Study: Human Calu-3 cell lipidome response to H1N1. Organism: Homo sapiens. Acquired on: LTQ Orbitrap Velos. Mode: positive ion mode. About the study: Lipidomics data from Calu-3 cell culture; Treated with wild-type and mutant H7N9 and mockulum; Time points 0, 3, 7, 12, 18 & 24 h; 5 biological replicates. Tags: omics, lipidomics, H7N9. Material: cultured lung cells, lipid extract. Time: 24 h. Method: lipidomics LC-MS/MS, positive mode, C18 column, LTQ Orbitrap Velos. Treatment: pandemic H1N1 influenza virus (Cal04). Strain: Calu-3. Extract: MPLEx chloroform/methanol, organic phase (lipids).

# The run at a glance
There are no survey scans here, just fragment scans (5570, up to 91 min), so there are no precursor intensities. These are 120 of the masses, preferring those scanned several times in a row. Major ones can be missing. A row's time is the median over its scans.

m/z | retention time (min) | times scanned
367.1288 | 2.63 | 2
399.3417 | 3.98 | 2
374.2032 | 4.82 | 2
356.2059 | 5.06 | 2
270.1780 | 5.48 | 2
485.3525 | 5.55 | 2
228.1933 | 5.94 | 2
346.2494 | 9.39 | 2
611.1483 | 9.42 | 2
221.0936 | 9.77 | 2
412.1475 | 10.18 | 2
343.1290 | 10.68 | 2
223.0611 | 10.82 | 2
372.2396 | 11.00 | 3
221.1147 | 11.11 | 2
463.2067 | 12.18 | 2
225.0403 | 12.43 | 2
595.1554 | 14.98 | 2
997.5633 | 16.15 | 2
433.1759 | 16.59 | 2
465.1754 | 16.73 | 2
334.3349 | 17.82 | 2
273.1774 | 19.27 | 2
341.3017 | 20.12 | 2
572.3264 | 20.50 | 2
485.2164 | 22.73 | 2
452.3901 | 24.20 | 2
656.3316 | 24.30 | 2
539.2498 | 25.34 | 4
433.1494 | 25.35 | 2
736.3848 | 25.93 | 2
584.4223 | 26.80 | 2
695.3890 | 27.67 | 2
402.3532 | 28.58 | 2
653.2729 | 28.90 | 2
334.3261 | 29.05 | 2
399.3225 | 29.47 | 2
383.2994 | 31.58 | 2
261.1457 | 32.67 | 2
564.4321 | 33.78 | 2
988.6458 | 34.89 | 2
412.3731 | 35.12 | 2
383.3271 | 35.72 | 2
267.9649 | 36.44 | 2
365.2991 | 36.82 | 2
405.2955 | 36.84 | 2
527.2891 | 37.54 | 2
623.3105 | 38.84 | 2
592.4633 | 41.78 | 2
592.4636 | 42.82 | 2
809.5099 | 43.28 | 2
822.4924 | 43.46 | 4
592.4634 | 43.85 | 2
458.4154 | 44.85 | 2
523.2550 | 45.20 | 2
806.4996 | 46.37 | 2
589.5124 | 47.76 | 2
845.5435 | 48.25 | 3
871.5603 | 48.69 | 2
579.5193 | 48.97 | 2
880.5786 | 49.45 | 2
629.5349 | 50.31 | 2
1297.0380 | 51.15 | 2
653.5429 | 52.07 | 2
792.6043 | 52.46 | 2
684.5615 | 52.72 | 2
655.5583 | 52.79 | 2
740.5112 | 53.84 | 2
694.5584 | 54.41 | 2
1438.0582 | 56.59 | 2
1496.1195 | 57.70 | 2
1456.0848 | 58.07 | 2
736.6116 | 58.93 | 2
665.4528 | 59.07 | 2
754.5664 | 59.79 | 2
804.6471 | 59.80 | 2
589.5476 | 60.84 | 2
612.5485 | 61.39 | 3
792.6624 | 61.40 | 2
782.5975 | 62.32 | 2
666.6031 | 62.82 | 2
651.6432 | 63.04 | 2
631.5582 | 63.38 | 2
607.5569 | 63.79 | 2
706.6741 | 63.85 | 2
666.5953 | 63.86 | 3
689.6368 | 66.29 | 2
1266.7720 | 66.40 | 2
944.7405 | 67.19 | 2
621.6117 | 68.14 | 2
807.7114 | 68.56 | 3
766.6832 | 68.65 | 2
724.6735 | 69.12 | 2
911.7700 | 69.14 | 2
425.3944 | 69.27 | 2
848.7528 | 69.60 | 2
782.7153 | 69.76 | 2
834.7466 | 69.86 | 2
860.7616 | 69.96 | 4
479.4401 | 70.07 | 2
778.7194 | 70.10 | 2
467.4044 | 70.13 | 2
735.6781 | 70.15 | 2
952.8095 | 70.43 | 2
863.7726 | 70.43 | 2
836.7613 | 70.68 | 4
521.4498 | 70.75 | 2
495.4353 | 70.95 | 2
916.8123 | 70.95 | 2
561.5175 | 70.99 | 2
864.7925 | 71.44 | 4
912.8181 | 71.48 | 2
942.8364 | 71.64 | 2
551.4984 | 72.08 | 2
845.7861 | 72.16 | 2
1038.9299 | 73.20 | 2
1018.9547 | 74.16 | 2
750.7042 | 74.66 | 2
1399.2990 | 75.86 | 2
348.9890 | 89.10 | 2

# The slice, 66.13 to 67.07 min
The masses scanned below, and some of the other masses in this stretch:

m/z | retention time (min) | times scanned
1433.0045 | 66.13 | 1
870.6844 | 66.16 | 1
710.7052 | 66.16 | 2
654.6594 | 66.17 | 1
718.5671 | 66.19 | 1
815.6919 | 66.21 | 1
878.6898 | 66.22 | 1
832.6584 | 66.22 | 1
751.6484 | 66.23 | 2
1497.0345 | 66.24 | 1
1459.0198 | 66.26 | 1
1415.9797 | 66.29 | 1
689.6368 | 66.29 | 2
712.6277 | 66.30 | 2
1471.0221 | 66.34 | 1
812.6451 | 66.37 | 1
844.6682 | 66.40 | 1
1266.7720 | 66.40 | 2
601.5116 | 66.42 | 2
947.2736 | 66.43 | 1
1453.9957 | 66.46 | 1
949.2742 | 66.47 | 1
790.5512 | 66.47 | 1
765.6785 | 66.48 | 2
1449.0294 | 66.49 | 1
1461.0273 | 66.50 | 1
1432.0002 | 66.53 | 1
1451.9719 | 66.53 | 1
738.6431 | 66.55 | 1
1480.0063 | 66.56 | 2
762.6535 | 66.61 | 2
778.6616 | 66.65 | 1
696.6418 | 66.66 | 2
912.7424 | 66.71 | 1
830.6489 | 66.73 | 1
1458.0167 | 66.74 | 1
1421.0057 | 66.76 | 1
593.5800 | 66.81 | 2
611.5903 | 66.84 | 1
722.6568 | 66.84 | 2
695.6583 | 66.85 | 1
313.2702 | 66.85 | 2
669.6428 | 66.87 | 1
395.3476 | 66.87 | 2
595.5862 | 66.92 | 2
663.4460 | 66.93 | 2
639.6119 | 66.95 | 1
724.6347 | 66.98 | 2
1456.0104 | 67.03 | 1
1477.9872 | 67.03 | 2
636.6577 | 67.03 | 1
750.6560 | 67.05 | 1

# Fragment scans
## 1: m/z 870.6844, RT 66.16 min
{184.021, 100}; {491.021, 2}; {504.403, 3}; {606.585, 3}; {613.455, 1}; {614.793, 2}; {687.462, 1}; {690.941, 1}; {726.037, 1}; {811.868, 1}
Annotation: A weak lead: PC 42:2, C50H96NO8P, [M+H]+. This scan alone may not settle the call.
Fragment ions:
- 184.021 = C7H6NO5+

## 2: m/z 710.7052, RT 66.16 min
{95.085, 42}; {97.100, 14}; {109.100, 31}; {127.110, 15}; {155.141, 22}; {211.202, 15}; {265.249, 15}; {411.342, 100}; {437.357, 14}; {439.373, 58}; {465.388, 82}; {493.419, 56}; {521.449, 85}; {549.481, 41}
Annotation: By mass alone: 155.141 C10H19O+, 127.110 C8H15O+, 109.100 C8H13+, 97.100 C7H13+, 95.085 C7H11+. No confident formula. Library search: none.

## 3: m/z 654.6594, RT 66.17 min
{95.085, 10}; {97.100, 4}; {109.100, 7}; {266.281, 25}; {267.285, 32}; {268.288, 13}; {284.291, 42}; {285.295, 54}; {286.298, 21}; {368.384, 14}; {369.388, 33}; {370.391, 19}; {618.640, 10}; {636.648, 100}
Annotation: Neutral losses: H2O to 636.648. By mass alone: 109.100 C8H13+, 95.085 C7H11+. No confident formula. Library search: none.

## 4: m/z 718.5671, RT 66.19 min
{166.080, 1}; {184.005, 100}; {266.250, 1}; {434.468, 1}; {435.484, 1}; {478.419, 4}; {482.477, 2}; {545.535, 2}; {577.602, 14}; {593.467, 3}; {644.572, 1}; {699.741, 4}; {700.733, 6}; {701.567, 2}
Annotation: Ion formula probably C40H81NO7P+. Some main peaks are unassigned, so the spectrum may be mixed.

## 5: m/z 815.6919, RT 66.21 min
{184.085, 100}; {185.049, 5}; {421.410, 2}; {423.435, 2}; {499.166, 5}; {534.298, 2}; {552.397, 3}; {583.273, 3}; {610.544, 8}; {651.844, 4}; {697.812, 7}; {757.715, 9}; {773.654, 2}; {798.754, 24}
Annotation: A weak lead: SM 42:1;O2, C47H95N2O6P, [M+H]+. This scan alone may not settle the call.

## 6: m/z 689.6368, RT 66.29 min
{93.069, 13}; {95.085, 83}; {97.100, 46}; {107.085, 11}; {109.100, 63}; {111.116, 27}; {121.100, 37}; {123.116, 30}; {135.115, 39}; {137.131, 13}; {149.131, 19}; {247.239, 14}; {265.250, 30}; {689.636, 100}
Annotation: Ion formula probably C45H85O4+.
Fragment ions:
- 689.636 = precursor
- 265.250 = C18H33O+
- 247.239 = C18H31+
- 149.131 = C11H17+
- 137.131 = C10H17+
- 135.115 = C10H15+
- 123.116 = C9H15+
- 121.100 = C9H13+
- 111.116 = C8H15+
- 109.100 = C8H13+
- 107.085 = C8H11+
- 97.100 = C7H13+
- 95.085 = C7H11+
- 93.069 = C7H9+

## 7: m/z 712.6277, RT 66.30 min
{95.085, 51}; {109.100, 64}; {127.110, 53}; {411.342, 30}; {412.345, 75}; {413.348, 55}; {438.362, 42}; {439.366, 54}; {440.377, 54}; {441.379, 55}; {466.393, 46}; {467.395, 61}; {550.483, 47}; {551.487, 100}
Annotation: By mass alone: 127.110 C8H15O+, 109.100 C8H13+, 95.085 C7H11+. No confident formula. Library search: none.

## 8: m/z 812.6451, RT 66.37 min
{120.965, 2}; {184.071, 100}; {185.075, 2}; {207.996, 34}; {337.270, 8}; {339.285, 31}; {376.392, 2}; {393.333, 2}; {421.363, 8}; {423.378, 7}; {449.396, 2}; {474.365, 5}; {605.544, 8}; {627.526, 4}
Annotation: Ion formula probably C47H91NO7P+. Likely class: Glycerophospholipids.
Fragment ions:
- 605.544 = C39H73O4+
- 474.365 = C26H53NO4P+
- 423.378 = C27H51O3+
- 421.363 = C27H49O3+
- 339.285 = C21H39O3+
- 337.270 = C21H37O3+
- 184.071 = C5H15NO4P+

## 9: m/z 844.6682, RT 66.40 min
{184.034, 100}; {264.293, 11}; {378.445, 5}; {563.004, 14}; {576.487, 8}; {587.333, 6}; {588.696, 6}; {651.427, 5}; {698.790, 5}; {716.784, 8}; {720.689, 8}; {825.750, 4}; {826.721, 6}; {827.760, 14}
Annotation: A weak lead: PC 40:1, C48H94NO8P, [M+H]+. This scan alone may not settle the call.
Fragment ions:
- 184.034 = C4H11NO5P+

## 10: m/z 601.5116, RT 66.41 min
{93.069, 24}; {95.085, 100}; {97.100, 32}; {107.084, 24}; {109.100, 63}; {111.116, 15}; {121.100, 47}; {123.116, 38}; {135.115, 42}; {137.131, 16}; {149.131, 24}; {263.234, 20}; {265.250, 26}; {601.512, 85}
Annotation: Likely formula C39H70O5 ([M+H-H2O]+, ion C39H69O4+).
Fragment ions:
- 601.512 = precursor
- 265.250 = C18H33O+
- 263.234 = C18H31O+
- 149.131 = C11H17+
- 137.131 = C10H17+
- 135.115 = C10H15+
- 123.116 = C9H15+
- 121.100 = C9H13+
- 111.116 = C8H15+
- 109.100 = C8H13+
- 107.084 = C8H11+
- 97.100 = C7H13+
- 95.085 = C7H11+
- 93.069 = C7H9+

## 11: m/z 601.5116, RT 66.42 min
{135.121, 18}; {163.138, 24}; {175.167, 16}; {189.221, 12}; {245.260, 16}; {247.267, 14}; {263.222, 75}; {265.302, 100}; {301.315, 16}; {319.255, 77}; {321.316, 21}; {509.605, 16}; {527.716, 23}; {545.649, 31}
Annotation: Ion formula probably C39H69O4+. This scan alone may not settle the call. Some main peaks are unassigned, so the spectrum may be mixed.

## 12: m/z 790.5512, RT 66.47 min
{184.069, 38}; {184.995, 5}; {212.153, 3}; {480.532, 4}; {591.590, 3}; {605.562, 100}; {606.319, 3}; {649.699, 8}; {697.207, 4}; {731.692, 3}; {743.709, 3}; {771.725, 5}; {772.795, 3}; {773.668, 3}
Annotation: Ion formula probably C42H81NO10P+.

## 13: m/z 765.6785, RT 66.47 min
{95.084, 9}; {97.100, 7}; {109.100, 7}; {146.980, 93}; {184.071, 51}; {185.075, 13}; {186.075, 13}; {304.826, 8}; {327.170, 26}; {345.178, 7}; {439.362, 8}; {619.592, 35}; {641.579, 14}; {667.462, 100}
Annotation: By mass alone: 109.100 C8H13+, 97.100 C7H13+, 95.084 C7H11+. No confident formula. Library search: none.

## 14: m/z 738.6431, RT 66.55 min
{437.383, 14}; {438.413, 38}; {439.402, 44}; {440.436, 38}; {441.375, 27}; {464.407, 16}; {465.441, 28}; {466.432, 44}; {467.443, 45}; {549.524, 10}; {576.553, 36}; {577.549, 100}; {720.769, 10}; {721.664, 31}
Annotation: Tentative formulas, best first: C47H84N3O3+ 0.37. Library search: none.

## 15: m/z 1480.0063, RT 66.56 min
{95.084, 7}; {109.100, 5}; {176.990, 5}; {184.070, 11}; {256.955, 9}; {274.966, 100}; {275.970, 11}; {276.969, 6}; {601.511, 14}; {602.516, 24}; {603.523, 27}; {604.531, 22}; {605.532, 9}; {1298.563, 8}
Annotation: Ion formula probably C81H150NaO17P2+. Likely class: Glycerophospholipids. This scan alone may not settle the call.
Fragment ions:
- 274.966 = C3H10NaO9P2+
- 256.955 = C3H8NaO8P2+
- 176.990 = C3H7NaO5P+
- 109.100 = C8H13+
- 95.084 = C7H11+

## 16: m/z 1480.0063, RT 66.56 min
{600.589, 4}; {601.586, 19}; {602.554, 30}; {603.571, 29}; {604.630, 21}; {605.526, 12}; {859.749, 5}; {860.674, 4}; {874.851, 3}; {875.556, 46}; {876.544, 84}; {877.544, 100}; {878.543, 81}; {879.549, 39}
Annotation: Ion formula probably C81H150NaO17P2+. This scan alone may not settle the call. Some main peaks are unassigned, so the spectrum may be mixed.

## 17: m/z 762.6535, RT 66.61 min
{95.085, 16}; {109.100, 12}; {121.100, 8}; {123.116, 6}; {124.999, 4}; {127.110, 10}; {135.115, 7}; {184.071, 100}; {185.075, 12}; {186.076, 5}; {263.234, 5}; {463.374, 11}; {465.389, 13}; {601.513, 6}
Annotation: By mass alone: 135.115 C10H15+, 127.110 C8H15O+, 123.116 C9H15+, 121.100 C9H13+, 109.100 C8H13+, 95.085 C7H11+. No confident formula. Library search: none.

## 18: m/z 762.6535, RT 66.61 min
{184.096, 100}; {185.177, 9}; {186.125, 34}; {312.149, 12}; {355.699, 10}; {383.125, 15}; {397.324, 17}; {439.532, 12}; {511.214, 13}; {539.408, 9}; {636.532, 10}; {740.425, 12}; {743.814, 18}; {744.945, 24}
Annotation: Composition C47H88NO6+; not identified further. This scan alone may not settle the call.

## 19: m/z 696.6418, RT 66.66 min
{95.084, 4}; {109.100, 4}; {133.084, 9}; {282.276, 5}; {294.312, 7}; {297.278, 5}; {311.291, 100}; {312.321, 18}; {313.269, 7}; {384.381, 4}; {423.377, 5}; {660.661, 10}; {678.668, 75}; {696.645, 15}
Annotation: Likely formula C43H82O5 ([M+NH4]+, ion C43H86NO5+).

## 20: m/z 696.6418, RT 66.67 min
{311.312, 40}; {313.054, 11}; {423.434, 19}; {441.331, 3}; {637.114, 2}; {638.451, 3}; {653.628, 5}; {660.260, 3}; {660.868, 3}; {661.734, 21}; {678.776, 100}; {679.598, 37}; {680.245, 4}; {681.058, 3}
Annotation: Composition C43H86NO5+; not identified further. This scan alone may not settle the call. Some main peaks are unassigned, so the spectrum may be mixed.

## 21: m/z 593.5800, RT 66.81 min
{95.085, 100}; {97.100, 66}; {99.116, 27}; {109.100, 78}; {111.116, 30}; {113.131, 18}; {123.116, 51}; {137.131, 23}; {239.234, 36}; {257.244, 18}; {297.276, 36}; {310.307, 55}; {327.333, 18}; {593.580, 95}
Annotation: By mass alone: 137.131 C10H17+, 123.116 C9H15+, 113.131 C8H17+, 111.116 C8H15+, 109.100 C8H13+, 99.116 C7H15+, 97.100 C7H13+, 95.085 C7H11+. Tentative formulas, best first: C39H77O3+ 0.27. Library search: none.

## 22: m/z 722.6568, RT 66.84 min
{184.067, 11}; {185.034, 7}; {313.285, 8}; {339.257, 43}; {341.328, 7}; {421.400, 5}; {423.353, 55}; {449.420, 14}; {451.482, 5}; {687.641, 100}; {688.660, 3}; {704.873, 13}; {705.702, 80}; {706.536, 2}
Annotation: Composition C45H88NO5+; not identified further. This scan alone may not settle the call. Some main peaks are unassigned, so the spectrum may be mixed.

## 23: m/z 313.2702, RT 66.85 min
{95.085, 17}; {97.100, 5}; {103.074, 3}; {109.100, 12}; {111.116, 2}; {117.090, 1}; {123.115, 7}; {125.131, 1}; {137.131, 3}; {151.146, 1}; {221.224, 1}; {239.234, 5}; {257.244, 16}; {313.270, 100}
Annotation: Likely the lipid MG 16:0 (C19H38O4, [M+H-H2O]+).
Fragment ions:
- 313.270 = precursor
- 257.244 = C16H33O2+ (C3H4O lost)
- 239.234 = C16H31O+ (C3H6O2 lost)
- 221.224 = C16H29+ (C3H8O3 lost)
- 151.146 = C11H19+ (C8H18O3 lost)
- 137.131 = C10H17+ (C9H20O3 lost)
- 125.131 = C9H17+ (C10H20O3 lost)
- 123.115 = C9H15+ (C10H22O3 lost)
- 117.090 = C6H13O2+ (C13H24O lost)
- 111.116 = C8H15+
- 109.100 = C8H13+
- 103.074 = C5H11O2+
- 97.100 = C7H13+
- 95.085 = C7H11+

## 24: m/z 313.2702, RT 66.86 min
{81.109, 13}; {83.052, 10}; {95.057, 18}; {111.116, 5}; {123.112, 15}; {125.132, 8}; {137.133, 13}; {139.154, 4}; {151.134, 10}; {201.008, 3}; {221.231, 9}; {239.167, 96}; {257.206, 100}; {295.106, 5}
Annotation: Composition C19H37O3+; not identified further. This scan alone may not settle the call. Some main peaks are unassigned, so the spectrum may be mixed.

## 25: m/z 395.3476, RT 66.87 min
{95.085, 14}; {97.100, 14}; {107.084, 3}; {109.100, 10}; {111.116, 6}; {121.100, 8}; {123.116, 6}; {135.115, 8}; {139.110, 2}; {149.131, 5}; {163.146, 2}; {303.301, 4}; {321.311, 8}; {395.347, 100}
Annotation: A weak lead: MG 22:1, C25H48O4, [M+H-H2O]+.
Fragment ions:
- 395.347 = precursor
- 321.311 = C22H41O+ (C3H6O2 lost)
- 303.301 = C22H39+ (C3H8O3 lost)
- 163.146 = C12H19+
- 149.131 = C11H17+
- 139.110 = C9H15O+
- 135.115 = C10H15+
- 123.116 = C9H15+
- 121.100 = C9H13+
- 111.116 = C8H15+
- 109.100 = C8H13+
- 107.084 = C8H11+
- 97.100 = C7H13+
- 95.085 = C7H11+

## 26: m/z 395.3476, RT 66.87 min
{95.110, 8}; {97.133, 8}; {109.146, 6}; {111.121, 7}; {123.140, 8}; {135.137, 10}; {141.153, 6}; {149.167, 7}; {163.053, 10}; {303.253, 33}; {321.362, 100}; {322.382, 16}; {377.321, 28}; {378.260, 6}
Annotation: Composition C25H47O3+; not identified further. This scan alone may not settle the call. Some main peaks are unassigned, so the spectrum may be mixed.

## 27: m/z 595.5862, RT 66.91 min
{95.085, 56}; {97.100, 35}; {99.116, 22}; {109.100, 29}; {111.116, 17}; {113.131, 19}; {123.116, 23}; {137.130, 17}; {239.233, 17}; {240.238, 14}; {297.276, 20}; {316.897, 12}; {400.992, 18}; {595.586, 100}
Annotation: By mass alone: 123.116 C9H15+, 113.131 C8H17+, 111.116 C8H15+, 109.100 C8H13+, 99.116 C7H15+, 97.100 C7H13+, 95.085 C7H11+. Tentative formulas, best first: C41H75N2+ 0.11. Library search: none.

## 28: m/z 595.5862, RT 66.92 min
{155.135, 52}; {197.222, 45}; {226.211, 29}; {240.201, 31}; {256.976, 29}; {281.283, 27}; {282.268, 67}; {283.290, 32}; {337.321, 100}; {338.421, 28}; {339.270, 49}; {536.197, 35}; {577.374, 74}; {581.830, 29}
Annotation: No confident formula. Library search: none.

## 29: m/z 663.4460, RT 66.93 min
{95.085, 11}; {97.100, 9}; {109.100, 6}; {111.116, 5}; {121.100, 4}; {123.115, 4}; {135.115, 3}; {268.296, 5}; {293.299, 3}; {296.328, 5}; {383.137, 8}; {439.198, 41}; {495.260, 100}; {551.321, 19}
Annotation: Likely Tris(2,4-di-tert-butylphenyl)phosphate, CC(C)(C)c1ccc(OP(=O)(Oc2ccc(C(C)(C)C)cc2C(C)(C)C)Oc2ccc(C(C)(C)C)cc2C(C)(C)C)c(C(C)(C)C)c1 (C42H63O4P, [M+H]+).
Ranked candidates for C42H63O4P [M+H]+:
- 0.75 Tris(2,4-di-tert-butylphenyl)phosphate, CC(C)(C)c1ccc(OP(=O)(Oc2ccc(C(C)(C)C)cc2C(C)(C)C)Oc2ccc(C(C)(C)C)cc2C(C)(C)C)c(C(C)(C)C)c1
- 0.04 tris(3,5-ditert-butylphenyl) phosphate, CC(C)(C)c1cc(OP(=O)(Oc2cc(C(C)(C)C)cc(C(C)(C)C)c2)Oc2cc(C(C)(C)C)cc(C(C)(C)C)c2)cc(C(C)(C)C)c1
- 0.21 not listed
Fragment ions:
- 551.321 = C34H48O4P+ (C8H16 lost)
- 495.260 = C30H40O4P+ (C12H24 lost)
- 439.198 = C26H32O4P+
- 383.137 = C22H24O4P+
- 111.116 = C8H15+
- 109.100 = C8H13+
- 97.100 = C7H13+
- 95.085 = C7H11+

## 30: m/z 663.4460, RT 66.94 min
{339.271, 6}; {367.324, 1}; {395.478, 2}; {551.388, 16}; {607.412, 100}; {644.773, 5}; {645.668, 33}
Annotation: Composition C42H64O4P+; not identified further. This scan alone may not settle the call.

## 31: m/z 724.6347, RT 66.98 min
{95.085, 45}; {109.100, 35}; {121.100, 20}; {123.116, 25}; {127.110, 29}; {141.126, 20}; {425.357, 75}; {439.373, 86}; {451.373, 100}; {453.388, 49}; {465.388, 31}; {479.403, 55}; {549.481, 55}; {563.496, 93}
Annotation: Likely formula C44H82O6 ([M+NH4]+, ion C44H86NO6+). Likely class: Glycerolipids.
Fragment ions:
- 563.496 = C36H67O4+ (C8H19NO2 lost)
- 549.481 = C35H65O4+ (C9H21NO2 lost)
- 479.403 = C30H55O4+
- 465.388 = C29H53O4+
- 453.388 = C28H53O4+
- 451.373 = C28H51O4+
- 439.373 = C27H51O4+
- 425.357 = C26H49O4+
- 141.126 = C9H17O+
- 127.110 = C8H15O+
- 123.116 = C9H15+
- 121.100 = C9H13+
- 109.100 = C8H13+
- 95.085 = C7H11+

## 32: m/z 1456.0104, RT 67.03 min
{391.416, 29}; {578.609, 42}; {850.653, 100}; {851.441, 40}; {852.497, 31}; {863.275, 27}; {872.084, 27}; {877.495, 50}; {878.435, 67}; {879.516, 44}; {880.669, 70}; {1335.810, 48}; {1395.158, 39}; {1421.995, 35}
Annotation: Ion formula probably C81H149O17P2+. This ion alone may not settle the call. Some main peaks are unassigned, so the spectrum may be mixed.

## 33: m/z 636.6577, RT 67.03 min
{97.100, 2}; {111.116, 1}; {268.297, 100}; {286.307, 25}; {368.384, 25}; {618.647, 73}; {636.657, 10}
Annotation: Likely formula C42H85NO2 ([M+H]+, ion C42H86NO2+).
Fragment ions:
- 636.657 = precursor
- 618.647 = C42H84NO+ (H2O lost)
- 368.384 = C24H50NO+
- 286.307 = C18H40NO+
- 268.297 = C18H38N+

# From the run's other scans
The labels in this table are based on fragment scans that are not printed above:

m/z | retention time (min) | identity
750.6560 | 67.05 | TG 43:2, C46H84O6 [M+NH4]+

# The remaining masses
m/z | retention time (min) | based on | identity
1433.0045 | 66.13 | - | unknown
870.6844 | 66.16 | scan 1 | tentatively PC 42:2, C50H96NO8P [M+H]+
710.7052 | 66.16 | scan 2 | unknown
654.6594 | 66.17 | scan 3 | unknown
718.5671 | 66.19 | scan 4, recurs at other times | tentatively C40H81NO7P+ (the spectrum may be mixed) (perhaps background, or a peak's tail)
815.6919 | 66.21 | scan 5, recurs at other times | tentatively SM 42:1;O2, C47H95N2O6P [M+H]+ (perhaps background, or a peak's tail)
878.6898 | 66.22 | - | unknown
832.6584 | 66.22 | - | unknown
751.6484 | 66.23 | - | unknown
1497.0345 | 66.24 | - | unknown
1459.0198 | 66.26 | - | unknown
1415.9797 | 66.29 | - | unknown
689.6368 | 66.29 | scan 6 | tentatively C45H85O4+
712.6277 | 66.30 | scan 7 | unknown
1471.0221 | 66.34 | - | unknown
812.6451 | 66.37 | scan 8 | tentatively C47H91NO7P+
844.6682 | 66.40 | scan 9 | tentatively PC 40:1, C48H94NO8P [M+H]+
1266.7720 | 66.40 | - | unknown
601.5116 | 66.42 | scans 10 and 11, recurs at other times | probably C39H70O5 [M+H-H2O]+ (perhaps background, or a peak's tail)
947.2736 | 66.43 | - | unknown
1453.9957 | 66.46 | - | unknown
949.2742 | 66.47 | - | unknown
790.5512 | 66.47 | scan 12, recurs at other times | tentatively C42H81NO10P+ (perhaps background, or a peak's tail)
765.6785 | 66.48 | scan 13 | unknown
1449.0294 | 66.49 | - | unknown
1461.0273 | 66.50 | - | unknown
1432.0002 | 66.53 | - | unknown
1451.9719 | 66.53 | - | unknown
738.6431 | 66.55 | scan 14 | unknown
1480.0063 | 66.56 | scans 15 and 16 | tentatively C81H150NaO17P2+
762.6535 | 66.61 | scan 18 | probably C47H88NO6+
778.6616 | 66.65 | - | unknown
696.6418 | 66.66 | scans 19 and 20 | probably C43H82O5 [M+NH4]+
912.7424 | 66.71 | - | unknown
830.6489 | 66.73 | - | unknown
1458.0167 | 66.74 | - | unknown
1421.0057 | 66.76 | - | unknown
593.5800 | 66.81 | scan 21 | unknown
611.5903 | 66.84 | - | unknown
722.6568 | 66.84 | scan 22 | probably C45H88NO5+ (the spectrum may be mixed)
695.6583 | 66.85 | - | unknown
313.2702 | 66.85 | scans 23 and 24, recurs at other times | likely MG 16:0, C19H38O4 [M+H-H2O]+ (perhaps background, or a peak's tail)
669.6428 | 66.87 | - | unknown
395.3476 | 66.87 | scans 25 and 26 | tentatively MG 22:1, C25H48O4 [M+H-H2O]+
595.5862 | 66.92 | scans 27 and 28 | unknown
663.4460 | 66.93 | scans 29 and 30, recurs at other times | likely Tris(2,4-di-tert-butylphenyl)phosphate, C42H63O4P [M+H]+, usually a lab contaminant (perhaps background, or a peak's tail)
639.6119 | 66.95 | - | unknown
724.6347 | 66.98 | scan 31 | probably C44H82O6 [M+NH4]+
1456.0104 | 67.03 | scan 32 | tentatively C81H149O17P2+ (the spectrum may be mixed)
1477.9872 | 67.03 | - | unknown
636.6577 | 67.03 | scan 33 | probably C42H85NO2 [M+H]+